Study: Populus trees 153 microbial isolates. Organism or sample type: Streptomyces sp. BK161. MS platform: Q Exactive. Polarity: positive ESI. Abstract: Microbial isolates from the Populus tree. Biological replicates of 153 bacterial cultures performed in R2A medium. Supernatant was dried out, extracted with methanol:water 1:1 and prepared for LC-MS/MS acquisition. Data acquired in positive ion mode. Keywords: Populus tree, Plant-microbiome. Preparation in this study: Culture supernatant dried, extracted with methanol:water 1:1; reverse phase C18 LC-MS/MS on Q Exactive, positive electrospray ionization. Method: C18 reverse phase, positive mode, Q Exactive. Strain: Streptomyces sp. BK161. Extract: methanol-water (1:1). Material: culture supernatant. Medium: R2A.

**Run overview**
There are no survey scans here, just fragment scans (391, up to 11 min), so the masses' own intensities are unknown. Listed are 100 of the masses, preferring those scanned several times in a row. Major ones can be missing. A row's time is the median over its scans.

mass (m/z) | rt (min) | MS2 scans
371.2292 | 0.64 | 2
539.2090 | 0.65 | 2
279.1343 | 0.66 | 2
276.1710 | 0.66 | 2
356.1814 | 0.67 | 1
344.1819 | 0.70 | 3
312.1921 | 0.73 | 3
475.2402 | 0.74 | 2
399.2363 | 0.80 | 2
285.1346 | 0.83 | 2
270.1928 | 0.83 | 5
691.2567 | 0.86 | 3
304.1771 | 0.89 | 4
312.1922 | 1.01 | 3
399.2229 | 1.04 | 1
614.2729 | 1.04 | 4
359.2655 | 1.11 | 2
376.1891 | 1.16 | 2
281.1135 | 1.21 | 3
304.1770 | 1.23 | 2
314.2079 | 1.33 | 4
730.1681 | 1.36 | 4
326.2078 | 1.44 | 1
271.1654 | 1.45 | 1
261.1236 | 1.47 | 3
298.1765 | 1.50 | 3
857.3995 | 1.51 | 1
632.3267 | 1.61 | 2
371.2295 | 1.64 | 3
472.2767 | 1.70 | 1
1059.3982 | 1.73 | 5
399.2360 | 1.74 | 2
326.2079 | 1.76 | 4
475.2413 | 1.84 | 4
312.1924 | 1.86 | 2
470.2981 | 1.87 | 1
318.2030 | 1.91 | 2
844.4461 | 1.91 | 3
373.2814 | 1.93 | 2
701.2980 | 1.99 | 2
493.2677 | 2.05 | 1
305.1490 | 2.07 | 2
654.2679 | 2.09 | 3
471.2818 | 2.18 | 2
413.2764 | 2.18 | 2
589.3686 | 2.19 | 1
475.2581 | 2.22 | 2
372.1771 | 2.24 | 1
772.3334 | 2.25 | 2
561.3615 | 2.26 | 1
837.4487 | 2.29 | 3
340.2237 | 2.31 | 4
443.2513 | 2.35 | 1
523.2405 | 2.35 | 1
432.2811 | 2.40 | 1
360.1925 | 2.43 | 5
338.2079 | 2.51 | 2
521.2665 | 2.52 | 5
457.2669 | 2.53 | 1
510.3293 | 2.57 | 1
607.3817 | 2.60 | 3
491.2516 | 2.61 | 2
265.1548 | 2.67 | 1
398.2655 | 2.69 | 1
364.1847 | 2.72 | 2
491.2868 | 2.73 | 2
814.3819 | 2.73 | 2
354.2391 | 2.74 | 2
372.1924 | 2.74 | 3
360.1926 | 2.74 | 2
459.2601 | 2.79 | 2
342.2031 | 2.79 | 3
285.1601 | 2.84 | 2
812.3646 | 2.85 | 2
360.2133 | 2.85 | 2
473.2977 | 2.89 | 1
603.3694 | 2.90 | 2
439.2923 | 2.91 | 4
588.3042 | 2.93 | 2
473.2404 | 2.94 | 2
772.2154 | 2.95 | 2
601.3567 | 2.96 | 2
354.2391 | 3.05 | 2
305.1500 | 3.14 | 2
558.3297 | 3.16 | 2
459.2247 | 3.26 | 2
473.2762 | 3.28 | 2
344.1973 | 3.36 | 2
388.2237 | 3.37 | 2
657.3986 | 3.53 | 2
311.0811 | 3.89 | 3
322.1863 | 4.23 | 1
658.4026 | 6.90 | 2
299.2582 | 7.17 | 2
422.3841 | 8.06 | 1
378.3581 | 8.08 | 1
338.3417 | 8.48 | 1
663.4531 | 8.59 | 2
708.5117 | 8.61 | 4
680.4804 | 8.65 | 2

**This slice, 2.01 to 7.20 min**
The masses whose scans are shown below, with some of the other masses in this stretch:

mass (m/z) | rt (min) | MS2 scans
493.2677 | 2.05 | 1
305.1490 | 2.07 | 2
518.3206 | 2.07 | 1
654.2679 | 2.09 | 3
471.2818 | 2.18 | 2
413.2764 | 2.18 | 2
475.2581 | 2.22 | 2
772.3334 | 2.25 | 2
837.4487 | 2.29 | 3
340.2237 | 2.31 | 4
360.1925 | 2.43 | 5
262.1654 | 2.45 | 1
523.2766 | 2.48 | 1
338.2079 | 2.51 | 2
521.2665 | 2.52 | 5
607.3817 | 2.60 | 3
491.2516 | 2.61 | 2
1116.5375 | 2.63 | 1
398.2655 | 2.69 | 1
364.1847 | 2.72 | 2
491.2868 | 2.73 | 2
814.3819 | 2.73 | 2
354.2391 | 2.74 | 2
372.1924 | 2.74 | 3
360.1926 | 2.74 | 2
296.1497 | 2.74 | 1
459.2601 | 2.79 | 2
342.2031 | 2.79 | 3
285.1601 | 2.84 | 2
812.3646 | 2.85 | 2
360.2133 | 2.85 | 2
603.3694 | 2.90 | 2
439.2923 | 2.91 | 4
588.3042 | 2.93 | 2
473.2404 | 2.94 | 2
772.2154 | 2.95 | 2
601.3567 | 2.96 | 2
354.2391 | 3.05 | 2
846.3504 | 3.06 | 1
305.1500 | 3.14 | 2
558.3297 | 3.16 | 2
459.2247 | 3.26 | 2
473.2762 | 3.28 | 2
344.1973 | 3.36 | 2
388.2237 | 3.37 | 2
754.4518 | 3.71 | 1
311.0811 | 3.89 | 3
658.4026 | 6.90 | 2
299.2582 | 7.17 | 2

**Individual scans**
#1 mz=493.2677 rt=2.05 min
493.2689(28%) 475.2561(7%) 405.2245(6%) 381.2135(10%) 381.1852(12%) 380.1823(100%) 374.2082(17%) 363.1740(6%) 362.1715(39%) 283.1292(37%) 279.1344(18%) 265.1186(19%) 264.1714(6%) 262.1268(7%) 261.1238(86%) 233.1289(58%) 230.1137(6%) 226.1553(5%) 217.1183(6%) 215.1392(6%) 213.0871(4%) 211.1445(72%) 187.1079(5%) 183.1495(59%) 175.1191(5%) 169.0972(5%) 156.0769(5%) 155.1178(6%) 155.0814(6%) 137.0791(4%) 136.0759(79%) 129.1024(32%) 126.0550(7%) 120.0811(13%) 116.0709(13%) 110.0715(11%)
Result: Ion C24H37N4O7+, likely [M+H]+ of C24H36N4O7; structure open. Class: Polypeptides.
Chance of each structure for C24H36N4O7 [M+H]+: CC(C)CC(N)C(=O)N1CCCC1C(=O)NC(Cc1ccc(O)cc1)C(=O)NC(C(=O)O)C(C)O (in silico) 0.09; CCC(C)C(N)C(=O)N1CCCC1C(=O)NC(Cc1ccc(O)cc1)C(=O)NC(C(=O)O)C(C)O (in silico) 0.04; not listed 0.87
Fragment ions: 110.0715: C5H8N3+; 116.0709: C5H10NO2+; 120.0811: C8H10N+; 126.0550: C6H8NO2+; 136.0759: C8H10NO+; 155.0814: C7H11N2O2+; 155.1178: C8H15N2O+; 156.0769: C6H10N3O2+; 169.0972: C8H13N2O2+; 175.1191: C6H15N4O2+; 183.1495: C10H19N2O+; 187.1079: C8H15N2O3+; 211.1445: C11H19N2O2+; 213.0871: C9H13N2O4+; 215.1392: C10H19N2O3+; 217.1183: C9H17N2O4+; 226.1553: C11H20N3O2+; 230.1137: C9H16N3O4+; 233.1289: C13H17N2O2+; 261.1238: C14H17N2O3+; 264.1714: C14H22N3O2+; 265.1186: C13H17N2O4+; 279.1344: C14H19N2O4+; 283.1292: C13H19N2O5+; 362.1715: C18H24N3O5+; 374.2082: C20H28N3O4+; 380.1823: C18H26N3O6+; 381.2135: C18H29N4O5+; 475.2561: C24H35N4O6+ loss of H2O; 493.2689: C24H37N4O7+ (precursor)

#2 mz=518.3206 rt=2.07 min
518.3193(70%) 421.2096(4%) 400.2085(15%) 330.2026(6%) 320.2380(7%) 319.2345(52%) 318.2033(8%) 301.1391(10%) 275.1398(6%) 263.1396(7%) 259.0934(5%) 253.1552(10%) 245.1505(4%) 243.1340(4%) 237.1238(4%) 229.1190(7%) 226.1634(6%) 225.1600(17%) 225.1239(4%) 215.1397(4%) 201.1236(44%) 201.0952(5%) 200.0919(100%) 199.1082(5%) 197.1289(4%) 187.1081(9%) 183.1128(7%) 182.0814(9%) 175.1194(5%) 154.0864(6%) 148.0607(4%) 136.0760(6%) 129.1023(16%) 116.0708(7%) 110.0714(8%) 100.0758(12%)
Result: Ion C23H44N5O8+, likely [M+H]+ of C23H43N5O8; structure open.
Chance of each structure for C23H43N5O8 [M+H]+: NCCCCCN(O)C(=O)CCC(=O)NCCCCCN(O)C(=O)CCC(=O)NCCCCC(=O)O (in silico) 0.09; CC(C)C(NC(=O)CCC(=O)N(O)CCCCCNC(=O)CCC(=O)N(O)CCCCCN)C(=O)O (in silico) 0.08; not listed 0.83
Fragment ions: 100.0758: C5H10NO+; 110.0714: C5H8N3+; 116.0708: C5H10NO2+; 136.0760: C8H10NO+; 154.0864: C8H12NO2+; 175.1194: C6H15N4O2+; 182.0814: C9H12NO3+; 183.1128: C9H15N2O2+; 187.1081: C8H15N2O3+; 199.1082: C9H15N2O3+; 200.0919: C9H14NO4+; 201.1236: C9H17N2O3+; 225.1600: C12H21N2O2+; 229.1190: C10H17N2O4+; 245.1505: C11H21N2O4+; 253.1552: C13H21N2O3+; 259.0934: C10H15N2O6+; 263.1396: C14H19N2O3+; 275.1398: C15H19N2O3+; 301.1391: C13H21N2O6+; 318.2033: C14H28N3O5+; 319.2345: C14H31N4O4+; 330.2026: C15H28N3O5+; 400.2085: C18H30N3O7+; 518.3193: C23H44N5O8+ (precursor)

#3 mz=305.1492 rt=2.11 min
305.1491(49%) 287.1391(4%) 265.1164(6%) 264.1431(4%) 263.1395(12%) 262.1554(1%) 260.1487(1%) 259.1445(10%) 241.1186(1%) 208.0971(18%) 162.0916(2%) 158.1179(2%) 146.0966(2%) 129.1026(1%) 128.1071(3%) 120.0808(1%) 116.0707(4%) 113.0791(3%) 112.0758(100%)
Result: Ion C16H21N2O4+, likely [M+H]+ of C16H20N2O4; structure open. Class: Carboxylic acids and derivatives.
Chance of each structure for C16H20N2O4 [M+H]+: CC(=O)N1CCCC1C(=O)NC(Cc1ccccc1)C(=O)O 0.23; CC(=O)NC(Cc1ccccc1)C(=O)N1CCCC1C(=O)O 0.04; not listed 0.73
Fragment ions: 112.0758: C6H10NO+; 208.0971: C11H14NO3+ loss of C5H7NO; 259.1445: C15H19N2O2+ loss of CH2O2; 263.1395: C14H19N2O3+ loss of C2H2O; 305.1491: C16H21N2O4+ (precursor)

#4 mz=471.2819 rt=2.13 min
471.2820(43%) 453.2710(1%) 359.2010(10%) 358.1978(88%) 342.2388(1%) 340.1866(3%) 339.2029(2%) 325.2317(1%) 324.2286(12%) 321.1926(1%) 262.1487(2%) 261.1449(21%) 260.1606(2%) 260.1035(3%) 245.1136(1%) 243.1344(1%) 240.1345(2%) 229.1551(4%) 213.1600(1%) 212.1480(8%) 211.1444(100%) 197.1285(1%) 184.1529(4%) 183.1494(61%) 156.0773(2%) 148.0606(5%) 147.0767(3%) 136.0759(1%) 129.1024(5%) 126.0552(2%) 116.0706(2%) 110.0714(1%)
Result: Ion C22H39N4O7+, likely [M+H]+ of C22H38N4O7; structure open. Class: Polypeptides.
Fragment ions: 148.0606: C5H10NO4+; 183.1494: C10H19N2O+; 211.1444: C11H19N2O2+; 261.1449: C11H21N2O5+; 324.2286: C17H30N3O3+; 358.1978: C16H28N3O6+; 471.2820: C22H39N4O7+ (precursor)

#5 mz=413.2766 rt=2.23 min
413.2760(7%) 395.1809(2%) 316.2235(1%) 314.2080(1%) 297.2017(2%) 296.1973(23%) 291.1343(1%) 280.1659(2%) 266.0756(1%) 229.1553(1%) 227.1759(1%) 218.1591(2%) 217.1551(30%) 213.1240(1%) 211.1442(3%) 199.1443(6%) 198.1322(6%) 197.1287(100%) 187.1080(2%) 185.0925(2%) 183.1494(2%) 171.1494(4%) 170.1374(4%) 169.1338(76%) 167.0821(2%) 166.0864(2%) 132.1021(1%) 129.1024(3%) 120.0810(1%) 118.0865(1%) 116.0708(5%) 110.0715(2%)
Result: Ion C20H37N4O5+, likely [M+H]+ of C20H36N4O5; structure open. Class: Polypeptides.
Chance of each structure for C20H36N4O5 [M+H]+: CC(C)C(NC(=O)C(NC(=O)C(NC(=O)C1CCCN1)C(C)C)C(C)C)C(=O)O (in silico) 0.19; not listed 0.81
Fragment ions: 116.0708: C5H10NO2+; 169.1338: C9H17N2O+; 171.1494: C9H19N2O+; 197.1287: C10H17N2O2+; 199.1443: C10H19N2O2+; 217.1551: C10H21N2O3+; 296.1973: C15H26N3O3+; 413.2760: C20H37N4O5+ (precursor)

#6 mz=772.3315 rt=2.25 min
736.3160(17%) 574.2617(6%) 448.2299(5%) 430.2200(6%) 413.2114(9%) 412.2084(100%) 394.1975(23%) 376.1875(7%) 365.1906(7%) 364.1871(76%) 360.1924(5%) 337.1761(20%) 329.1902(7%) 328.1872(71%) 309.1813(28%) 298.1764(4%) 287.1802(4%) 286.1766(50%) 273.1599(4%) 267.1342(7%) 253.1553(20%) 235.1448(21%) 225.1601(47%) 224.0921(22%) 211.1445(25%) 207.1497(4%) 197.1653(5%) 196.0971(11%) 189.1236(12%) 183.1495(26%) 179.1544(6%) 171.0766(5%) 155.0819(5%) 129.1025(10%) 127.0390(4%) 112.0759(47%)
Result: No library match. Formula: undetermined. Low-mass fragments fit 155.0819 C7H11N2O2+, 112.0759 C6H10NO+.

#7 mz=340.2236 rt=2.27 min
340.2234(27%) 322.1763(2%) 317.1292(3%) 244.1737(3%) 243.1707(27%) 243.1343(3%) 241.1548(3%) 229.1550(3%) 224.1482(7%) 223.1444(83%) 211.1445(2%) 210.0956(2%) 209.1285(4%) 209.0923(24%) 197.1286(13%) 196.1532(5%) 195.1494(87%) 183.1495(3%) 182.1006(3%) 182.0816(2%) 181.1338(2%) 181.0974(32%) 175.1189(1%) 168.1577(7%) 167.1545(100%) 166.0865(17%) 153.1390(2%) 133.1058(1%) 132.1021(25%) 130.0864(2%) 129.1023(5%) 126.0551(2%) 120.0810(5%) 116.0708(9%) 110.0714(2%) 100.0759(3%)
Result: Ion C17H30N3O4+, likely [M+H]+ of C17H29N3O4; structure open.
Fragment ions: 116.0708: C5H10NO2+; 120.0810: C8H10N+; 132.1021: C6H14NO2+; 166.0865: C9H12NO2+; 167.1545: C10H19N2+; 181.0974: C9H13N2O2+; 195.1494: C11H19N2O+; 197.1286: C10H17N2O2+; 209.0923: C10H13N2O3+; 223.1444: C12H19N2O2+; 243.1707: C12H23N2O3+ loss of C5H7NO; 340.2234: C17H30N3O4+ (precursor)

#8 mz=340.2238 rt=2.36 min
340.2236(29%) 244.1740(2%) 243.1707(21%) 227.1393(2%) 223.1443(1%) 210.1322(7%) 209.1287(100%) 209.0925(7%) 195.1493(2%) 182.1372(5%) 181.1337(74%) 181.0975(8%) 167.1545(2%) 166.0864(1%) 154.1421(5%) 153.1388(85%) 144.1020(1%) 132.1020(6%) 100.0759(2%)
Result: Ion C17H30N3O4+, likely [M+H]+ of C17H29N3O4; structure open.
Fragment ions: 132.1020: C6H14NO2+; 153.1388: C9H17N2+; 181.0975: C9H13N2O2+; 181.1337: C10H17N2O+; 209.0925: C10H13N2O3+; 209.1287: C11H17N2O2+; 243.1707: C12H23N2O3+ loss of C5H7NO; 340.2236: C17H30N3O4+ (precursor)

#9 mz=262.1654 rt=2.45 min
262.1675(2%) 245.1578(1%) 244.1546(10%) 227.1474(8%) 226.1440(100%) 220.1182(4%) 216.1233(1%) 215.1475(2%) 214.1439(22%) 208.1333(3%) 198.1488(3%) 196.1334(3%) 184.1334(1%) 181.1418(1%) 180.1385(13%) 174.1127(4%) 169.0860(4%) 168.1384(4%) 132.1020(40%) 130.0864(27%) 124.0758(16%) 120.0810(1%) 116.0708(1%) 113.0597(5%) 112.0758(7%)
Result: The ion is C12H24NO5+. Class: Carboxylic acids and derivatives.
Fragment ions: 112.0758: C6H10NO+; 113.0597: C6H9O2+; 124.0758: C7H10NO+; 130.0864: C6H12NO2+; 132.1020: C6H14NO2+; 180.1385: C11H18NO+; 214.1439: C11H20NO3+ loss of CH4O2; 220.1182: C9H18NO5+ loss of C3H6; 226.1440: C12H20NO3+ loss of 2 H2O; 244.1546: C12H22NO4+ loss of H2O; 262.1675: C12H24NO5+ (precursor)

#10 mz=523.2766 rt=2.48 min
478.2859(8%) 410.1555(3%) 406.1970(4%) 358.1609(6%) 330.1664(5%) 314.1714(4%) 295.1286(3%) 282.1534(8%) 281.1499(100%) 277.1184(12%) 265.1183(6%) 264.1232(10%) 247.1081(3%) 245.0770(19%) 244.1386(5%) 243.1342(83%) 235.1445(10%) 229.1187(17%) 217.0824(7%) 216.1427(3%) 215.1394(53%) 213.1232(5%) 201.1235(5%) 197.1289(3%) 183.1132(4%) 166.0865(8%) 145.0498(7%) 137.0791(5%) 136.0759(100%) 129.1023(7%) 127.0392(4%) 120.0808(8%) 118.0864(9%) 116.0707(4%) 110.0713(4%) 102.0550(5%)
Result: Ion C25H39N4O8+, likely [M+H]+ of C25H38N4O8; structure open.
Fragment ions: 102.0550: C4H8NO2+; 116.0707: C5H10NO2+; 118.0864: C5H12NO2+; 120.0808: C8H10N+; 136.0759: C8H10NO+; 145.0498: C6H9O4+; 166.0865: C9H12NO2+; 183.1132: C9H15N2O2+; 201.1235: C9H17N2O3+; 213.1232: C10H17N2O3+; 215.1394: C10H19N2O3+; 217.0824: C8H13N2O5+; 229.1187: C10H17N2O4+; 235.1445: C13H19N2O2+; 243.1342: C11H19N2O4+; 245.0770: C9H13N2O6+; 264.1232: C14H18NO4+; 265.1183: C13H17N2O4+; 277.1184: C14H17N2O4+; 281.1499: C14H21N2O4+; 314.1714: C14H24N3O5+; 330.1664: C14H24N3O6+; 358.1609: C15H24N3O7+

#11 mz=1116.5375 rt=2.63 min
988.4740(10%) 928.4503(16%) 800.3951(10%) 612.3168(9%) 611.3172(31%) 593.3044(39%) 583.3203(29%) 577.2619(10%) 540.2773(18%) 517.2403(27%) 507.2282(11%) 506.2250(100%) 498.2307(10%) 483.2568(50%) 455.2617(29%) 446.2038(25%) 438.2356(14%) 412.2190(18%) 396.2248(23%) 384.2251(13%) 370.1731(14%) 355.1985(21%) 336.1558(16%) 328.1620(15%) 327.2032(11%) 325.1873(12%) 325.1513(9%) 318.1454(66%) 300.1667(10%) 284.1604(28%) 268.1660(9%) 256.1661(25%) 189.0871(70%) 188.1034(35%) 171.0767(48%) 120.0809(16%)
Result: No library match. Formula: undetermined. Low-mass fragments fit 171.0767 C7H11N2O3+, 120.0809 C8H10N+. Possible markers: 120.0809 (phenylalanine immonium).

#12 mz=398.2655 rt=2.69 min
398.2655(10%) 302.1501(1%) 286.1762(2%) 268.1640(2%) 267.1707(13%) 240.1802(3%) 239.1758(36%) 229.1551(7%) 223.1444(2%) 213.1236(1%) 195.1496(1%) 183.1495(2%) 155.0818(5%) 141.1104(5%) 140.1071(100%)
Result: Ion C20H36N3O5+, likely [M+H]+ of C20H35N3O5; structure open.
Fragment ions: 140.1071: C8H14NO+; 155.0818: C7H11N2O2+; 229.1551: C11H21N2O3+; 239.1758: C13H23N2O2+; 267.1707: C14H23N2O3+; 398.2655: C20H36N3O5+ (precursor)

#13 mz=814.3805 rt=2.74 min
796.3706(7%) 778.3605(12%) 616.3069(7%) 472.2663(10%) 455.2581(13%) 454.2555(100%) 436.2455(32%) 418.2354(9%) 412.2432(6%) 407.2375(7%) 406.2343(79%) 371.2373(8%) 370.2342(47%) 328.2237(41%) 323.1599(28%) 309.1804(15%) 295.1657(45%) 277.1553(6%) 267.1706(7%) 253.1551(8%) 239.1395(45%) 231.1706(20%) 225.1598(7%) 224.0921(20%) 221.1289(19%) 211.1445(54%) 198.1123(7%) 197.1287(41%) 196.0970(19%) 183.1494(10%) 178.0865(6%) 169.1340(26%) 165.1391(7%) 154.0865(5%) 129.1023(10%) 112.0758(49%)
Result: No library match. Formula: undetermined. Losses from the precursor: 2 H2O to 778.3605. Low-mass fragments fit 169.1340 C9H17N2O+, 165.1391 C10H17N2+, 154.0865 C8H12NO2+, 112.0758 C6H10NO+.

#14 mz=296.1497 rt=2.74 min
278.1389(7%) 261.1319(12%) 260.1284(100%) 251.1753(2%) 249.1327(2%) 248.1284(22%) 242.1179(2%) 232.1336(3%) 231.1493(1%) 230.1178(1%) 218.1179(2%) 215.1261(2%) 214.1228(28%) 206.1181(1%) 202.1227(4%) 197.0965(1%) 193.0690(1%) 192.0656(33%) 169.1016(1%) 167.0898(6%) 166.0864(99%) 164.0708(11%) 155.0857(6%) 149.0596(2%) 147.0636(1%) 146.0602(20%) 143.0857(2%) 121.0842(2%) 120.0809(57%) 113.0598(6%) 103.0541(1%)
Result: Ion C15H22NO5+, likely [M+H]+ of C15H21NO5; structure open. Class: Carboxylic acids and derivatives.
Fragment ions: 113.0598: C6H9O2+; 120.0809: C8H10N+; 146.0602: C9H8NO+; 155.0857: C12H11+; 164.0708: C9H10NO2+; 166.0864: C9H12NO2+; 192.0656: C10H10NO3+; 214.1228: C14H16NO+; 248.1284: C14H18NO3+ loss of CH4O2; 260.1284: C15H18NO3+ loss of 2 H2O; 278.1389: C15H20NO4+ loss of H2O

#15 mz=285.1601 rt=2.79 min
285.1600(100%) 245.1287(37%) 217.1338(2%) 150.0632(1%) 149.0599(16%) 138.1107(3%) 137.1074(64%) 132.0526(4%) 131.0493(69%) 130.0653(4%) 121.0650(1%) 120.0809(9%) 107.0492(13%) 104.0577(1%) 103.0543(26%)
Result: The ion is C17H21N2O2+.
Fragment ions: 103.0543: C8H7+; 107.0492: C7H7O+; 120.0809: C8H10N+; 130.0653: C9H8N+; 131.0493: C9H7O+; 137.1074: C8H13N2+; 149.0599: C9H9O2+; 245.1287: C14H17N2O2+ loss of C3H4; 285.1600: C17H21N2O2+ (precursor)

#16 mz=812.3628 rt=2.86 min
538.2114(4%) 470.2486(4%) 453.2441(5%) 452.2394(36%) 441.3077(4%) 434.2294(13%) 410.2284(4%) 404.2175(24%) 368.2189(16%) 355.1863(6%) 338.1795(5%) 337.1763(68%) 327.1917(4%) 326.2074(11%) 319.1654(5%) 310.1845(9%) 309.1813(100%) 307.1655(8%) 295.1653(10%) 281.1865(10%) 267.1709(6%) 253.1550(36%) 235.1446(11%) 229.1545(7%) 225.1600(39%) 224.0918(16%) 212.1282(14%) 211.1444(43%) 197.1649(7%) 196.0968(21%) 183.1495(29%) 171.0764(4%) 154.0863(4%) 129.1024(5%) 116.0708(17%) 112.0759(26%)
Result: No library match. Formula: undetermined. Low-mass fragments fit 116.0708 C5H10NO2+, 112.0759 C6H10NO+.

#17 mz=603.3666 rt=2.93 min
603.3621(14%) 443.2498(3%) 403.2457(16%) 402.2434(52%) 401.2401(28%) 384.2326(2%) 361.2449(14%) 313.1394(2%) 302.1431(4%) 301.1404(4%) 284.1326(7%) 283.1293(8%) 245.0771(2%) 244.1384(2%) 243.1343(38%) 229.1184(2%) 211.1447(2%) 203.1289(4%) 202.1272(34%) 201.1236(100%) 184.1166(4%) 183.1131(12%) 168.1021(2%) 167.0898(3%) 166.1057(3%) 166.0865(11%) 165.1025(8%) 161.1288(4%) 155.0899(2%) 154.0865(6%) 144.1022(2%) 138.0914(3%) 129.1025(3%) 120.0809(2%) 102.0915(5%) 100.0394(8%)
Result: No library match. Formula: undetermined. Low-mass fragments fit 165.1025 C9H13N2O+, 154.0865 C8H12NO2+, 102.0915 C5H12NO+, 100.0394 C4H6NO2+.

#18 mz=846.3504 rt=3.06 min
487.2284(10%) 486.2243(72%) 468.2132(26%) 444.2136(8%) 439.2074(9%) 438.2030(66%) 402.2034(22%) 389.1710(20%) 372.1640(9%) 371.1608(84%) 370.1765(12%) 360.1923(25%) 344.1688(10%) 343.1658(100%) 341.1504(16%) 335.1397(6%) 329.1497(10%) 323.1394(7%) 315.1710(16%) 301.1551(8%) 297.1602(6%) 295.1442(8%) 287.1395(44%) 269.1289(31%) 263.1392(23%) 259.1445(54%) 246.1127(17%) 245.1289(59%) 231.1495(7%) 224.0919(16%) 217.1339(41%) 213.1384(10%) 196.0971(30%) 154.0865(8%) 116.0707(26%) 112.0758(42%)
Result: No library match. Formula: undetermined. Low-mass fragments fit 154.0865 C8H12NO2+, 116.0707 C5H10NO2+, 112.0758 C6H10NO+.

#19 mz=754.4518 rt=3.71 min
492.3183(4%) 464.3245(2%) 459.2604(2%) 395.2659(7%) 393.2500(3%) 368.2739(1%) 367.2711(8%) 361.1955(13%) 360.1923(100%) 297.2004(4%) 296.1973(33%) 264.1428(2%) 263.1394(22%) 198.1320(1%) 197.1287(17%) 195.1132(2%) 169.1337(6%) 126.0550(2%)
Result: Ion C39H60N7O8+, likely [M+H]+ of C39H59N7O8; structure open. Class: Polypeptides.
Chance of each structure for C39H59N7O8 [M+H]+: CC(C)C(N)C(=O)N1CCCC1C(=O)NC(C(=O)NC(C(=O)N1CCCC1C(=O)N1CCCC1C(=O)NC(Cc1ccccc1)C(=O)O)C(C)C)C(C)C (in silico) 0.12; not listed 0.88
Fragment ions: 169.1337: C9H17N2O+; 197.1287: C10H17N2O2+; 263.1394: C14H19N2O3+; 296.1973: C15H26N3O3+; 367.2711: C19H35N4O3+

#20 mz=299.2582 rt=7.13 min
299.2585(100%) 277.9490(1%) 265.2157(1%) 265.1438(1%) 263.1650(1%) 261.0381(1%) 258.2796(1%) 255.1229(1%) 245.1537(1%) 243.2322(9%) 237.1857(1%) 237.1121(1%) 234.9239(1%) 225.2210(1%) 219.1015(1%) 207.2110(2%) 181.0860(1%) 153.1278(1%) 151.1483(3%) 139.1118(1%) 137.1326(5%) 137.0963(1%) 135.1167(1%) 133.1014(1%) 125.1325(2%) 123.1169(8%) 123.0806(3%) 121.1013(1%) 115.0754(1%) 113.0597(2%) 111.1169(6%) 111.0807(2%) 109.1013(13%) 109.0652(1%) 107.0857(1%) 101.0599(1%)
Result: The ion is C18H35O3+.
Fragment ions: 101.0599: C5H9O2+; 107.0857: C8H11+; 109.0652: C7H9O+; 109.1013: C8H13+; 111.0807: C7H11O+; 111.1169: C8H15+; 113.0597: C6H9O2+; 115.0754: C6H11O2+; 121.1013: C9H13+; 123.0806: C8H11O+; 123.1169: C9H15+; 125.1325: C9H17+; 133.1014: C10H13+; 135.1167: C10H15+; 137.0963: C9H13O+; 137.1326: C10H17+; 139.1118: C9H15O+; 151.1483: C11H19+; 153.1278: C10H17O+; 207.2110: C15H27+ loss of C3H8O3; 225.2210: C15H29O+ loss of C3H6O2; 237.1857: C15H25O2+; 243.2322: C15H31O2+ loss of C3H4O; 265.2157: C17H29O2+; 299.2585: C18H35O3+ (precursor)

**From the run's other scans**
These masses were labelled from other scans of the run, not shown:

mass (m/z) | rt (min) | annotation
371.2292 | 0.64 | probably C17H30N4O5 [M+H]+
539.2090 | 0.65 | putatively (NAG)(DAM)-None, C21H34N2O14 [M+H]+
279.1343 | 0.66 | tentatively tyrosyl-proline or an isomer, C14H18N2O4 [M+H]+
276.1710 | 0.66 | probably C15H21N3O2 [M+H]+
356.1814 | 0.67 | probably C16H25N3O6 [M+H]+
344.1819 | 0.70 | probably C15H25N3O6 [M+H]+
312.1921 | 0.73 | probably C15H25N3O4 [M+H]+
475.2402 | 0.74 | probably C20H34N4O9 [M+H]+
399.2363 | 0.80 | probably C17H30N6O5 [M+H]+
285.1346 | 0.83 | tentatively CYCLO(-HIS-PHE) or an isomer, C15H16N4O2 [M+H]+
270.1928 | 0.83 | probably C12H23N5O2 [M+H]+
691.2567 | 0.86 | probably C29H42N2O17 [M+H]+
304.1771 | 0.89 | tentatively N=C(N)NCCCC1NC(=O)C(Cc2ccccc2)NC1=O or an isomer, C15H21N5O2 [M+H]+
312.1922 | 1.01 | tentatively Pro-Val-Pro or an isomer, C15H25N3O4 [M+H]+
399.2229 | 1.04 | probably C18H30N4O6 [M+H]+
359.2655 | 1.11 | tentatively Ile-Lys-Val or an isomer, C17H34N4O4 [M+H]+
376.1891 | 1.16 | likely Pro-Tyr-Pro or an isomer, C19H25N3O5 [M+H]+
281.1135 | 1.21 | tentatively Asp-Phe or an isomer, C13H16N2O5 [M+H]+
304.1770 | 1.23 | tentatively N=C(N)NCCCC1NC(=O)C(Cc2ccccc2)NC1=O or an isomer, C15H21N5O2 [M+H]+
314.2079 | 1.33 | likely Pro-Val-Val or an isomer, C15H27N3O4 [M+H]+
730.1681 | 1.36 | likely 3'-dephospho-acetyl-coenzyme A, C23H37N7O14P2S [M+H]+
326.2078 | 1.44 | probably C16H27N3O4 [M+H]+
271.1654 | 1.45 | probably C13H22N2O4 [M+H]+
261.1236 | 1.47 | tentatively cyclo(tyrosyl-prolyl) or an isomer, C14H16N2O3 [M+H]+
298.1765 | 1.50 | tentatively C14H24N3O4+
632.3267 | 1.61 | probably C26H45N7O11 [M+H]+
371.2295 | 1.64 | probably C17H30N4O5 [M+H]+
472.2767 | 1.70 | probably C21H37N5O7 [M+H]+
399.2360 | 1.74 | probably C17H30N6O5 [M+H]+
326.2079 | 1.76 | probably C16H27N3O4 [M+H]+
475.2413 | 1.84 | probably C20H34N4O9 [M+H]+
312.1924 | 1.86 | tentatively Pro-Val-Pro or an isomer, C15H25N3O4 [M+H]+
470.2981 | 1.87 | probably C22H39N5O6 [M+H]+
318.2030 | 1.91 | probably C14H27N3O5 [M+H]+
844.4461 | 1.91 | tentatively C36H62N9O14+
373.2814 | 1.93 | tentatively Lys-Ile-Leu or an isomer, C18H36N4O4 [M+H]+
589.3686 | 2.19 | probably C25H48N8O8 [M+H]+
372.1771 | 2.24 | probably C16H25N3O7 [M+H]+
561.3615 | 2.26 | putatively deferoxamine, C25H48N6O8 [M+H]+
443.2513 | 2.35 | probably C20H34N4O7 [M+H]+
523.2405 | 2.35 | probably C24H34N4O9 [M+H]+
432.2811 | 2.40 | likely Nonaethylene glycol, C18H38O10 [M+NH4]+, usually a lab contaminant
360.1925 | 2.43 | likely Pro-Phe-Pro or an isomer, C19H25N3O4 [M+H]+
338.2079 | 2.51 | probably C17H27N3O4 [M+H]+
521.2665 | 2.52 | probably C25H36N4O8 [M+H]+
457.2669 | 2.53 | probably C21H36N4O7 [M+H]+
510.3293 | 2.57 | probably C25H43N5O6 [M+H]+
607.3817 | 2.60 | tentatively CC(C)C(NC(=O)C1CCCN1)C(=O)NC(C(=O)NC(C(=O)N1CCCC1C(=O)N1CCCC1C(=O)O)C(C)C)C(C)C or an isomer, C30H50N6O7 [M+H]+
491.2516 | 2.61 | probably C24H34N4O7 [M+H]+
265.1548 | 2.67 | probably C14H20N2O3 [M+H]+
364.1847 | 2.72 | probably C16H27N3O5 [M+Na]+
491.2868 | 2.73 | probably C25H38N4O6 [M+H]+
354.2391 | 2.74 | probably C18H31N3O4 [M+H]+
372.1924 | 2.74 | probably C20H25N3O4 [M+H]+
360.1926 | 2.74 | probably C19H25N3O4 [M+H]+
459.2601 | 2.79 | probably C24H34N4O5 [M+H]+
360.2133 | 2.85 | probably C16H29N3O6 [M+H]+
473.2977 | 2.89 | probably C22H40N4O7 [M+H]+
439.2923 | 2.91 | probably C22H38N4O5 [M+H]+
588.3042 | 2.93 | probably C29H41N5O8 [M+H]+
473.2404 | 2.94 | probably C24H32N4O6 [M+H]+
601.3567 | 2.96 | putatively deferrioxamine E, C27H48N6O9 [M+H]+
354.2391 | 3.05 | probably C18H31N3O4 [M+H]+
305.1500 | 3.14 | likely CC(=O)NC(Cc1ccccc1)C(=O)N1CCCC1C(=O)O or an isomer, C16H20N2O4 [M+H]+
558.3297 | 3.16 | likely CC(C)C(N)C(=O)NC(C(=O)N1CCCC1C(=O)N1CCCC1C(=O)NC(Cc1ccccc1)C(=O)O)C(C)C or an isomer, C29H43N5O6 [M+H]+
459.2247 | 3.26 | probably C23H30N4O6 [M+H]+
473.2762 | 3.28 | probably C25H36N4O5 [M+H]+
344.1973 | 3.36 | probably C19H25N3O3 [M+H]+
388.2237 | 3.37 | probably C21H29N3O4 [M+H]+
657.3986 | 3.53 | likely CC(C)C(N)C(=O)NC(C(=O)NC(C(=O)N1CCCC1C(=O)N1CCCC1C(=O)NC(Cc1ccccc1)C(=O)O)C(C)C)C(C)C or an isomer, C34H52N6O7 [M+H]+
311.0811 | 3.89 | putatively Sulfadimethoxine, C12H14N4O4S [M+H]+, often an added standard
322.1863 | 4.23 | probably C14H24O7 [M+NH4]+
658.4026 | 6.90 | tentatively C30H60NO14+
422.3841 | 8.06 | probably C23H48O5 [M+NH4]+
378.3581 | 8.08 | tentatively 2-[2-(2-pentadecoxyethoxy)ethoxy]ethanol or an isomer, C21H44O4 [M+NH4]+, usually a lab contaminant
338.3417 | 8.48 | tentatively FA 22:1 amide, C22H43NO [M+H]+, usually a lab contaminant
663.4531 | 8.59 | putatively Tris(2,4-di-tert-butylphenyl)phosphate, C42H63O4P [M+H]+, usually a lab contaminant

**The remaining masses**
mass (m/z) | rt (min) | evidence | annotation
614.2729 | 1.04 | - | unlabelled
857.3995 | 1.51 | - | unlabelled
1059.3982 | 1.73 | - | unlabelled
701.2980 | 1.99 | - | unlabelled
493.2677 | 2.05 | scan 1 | probably C24H36N4O7 [M+H]+
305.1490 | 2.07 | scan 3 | probably C16H20N2O4 [M+H]+
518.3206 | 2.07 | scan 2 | probably C23H43N5O8 [M+H]+
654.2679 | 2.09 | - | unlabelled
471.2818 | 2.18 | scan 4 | probably C22H38N4O7 [M+H]+
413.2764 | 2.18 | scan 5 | probably C20H36N4O5 [M+H]+
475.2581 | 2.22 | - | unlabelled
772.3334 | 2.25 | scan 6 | unlabelled
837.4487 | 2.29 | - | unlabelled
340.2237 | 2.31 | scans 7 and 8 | probably C17H29N3O4 [M+H]+
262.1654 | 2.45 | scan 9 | C12H24NO5+
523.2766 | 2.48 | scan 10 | probably C25H38N4O8 [M+H]+
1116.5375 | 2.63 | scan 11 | unlabelled
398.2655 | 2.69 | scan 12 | probably C20H35N3O5 [M+H]+
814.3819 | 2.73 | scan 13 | unlabelled
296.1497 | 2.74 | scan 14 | probably C15H21NO5 [M+H]+
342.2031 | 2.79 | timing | probably [M+H]+ of the molecule that gives 364.1847 (C16H27N3O5)
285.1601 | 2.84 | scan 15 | C17H21N2O2+
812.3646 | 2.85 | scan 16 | unlabelled
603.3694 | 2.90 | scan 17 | unlabelled
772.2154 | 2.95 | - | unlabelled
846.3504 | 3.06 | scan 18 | unlabelled
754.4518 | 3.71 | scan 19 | probably C39H59N7O8 [M+H]+
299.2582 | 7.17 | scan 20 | C18H35O3+
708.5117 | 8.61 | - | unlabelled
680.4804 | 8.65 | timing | probably [M+NH4]+ of the molecule that gives 663.4531 (putatively Tris(2,4-di-tert-butylphenyl)phosphate), usually a lab contaminant

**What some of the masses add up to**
- At 2.72 min, 2 masses probably come from one molecule, C16H27N3O5: 364.1847 [M+Na]+ and 342.2031 [M+H]+.
- At 8.59 min, 2 masses probably come from one molecule, putatively Tris(2,4-di-tert-butylphenyl)phosphate (C42H63O4P), usually a lab contaminant: 663.4531 [M+H]+ and 680.4804 [M+NH4]+.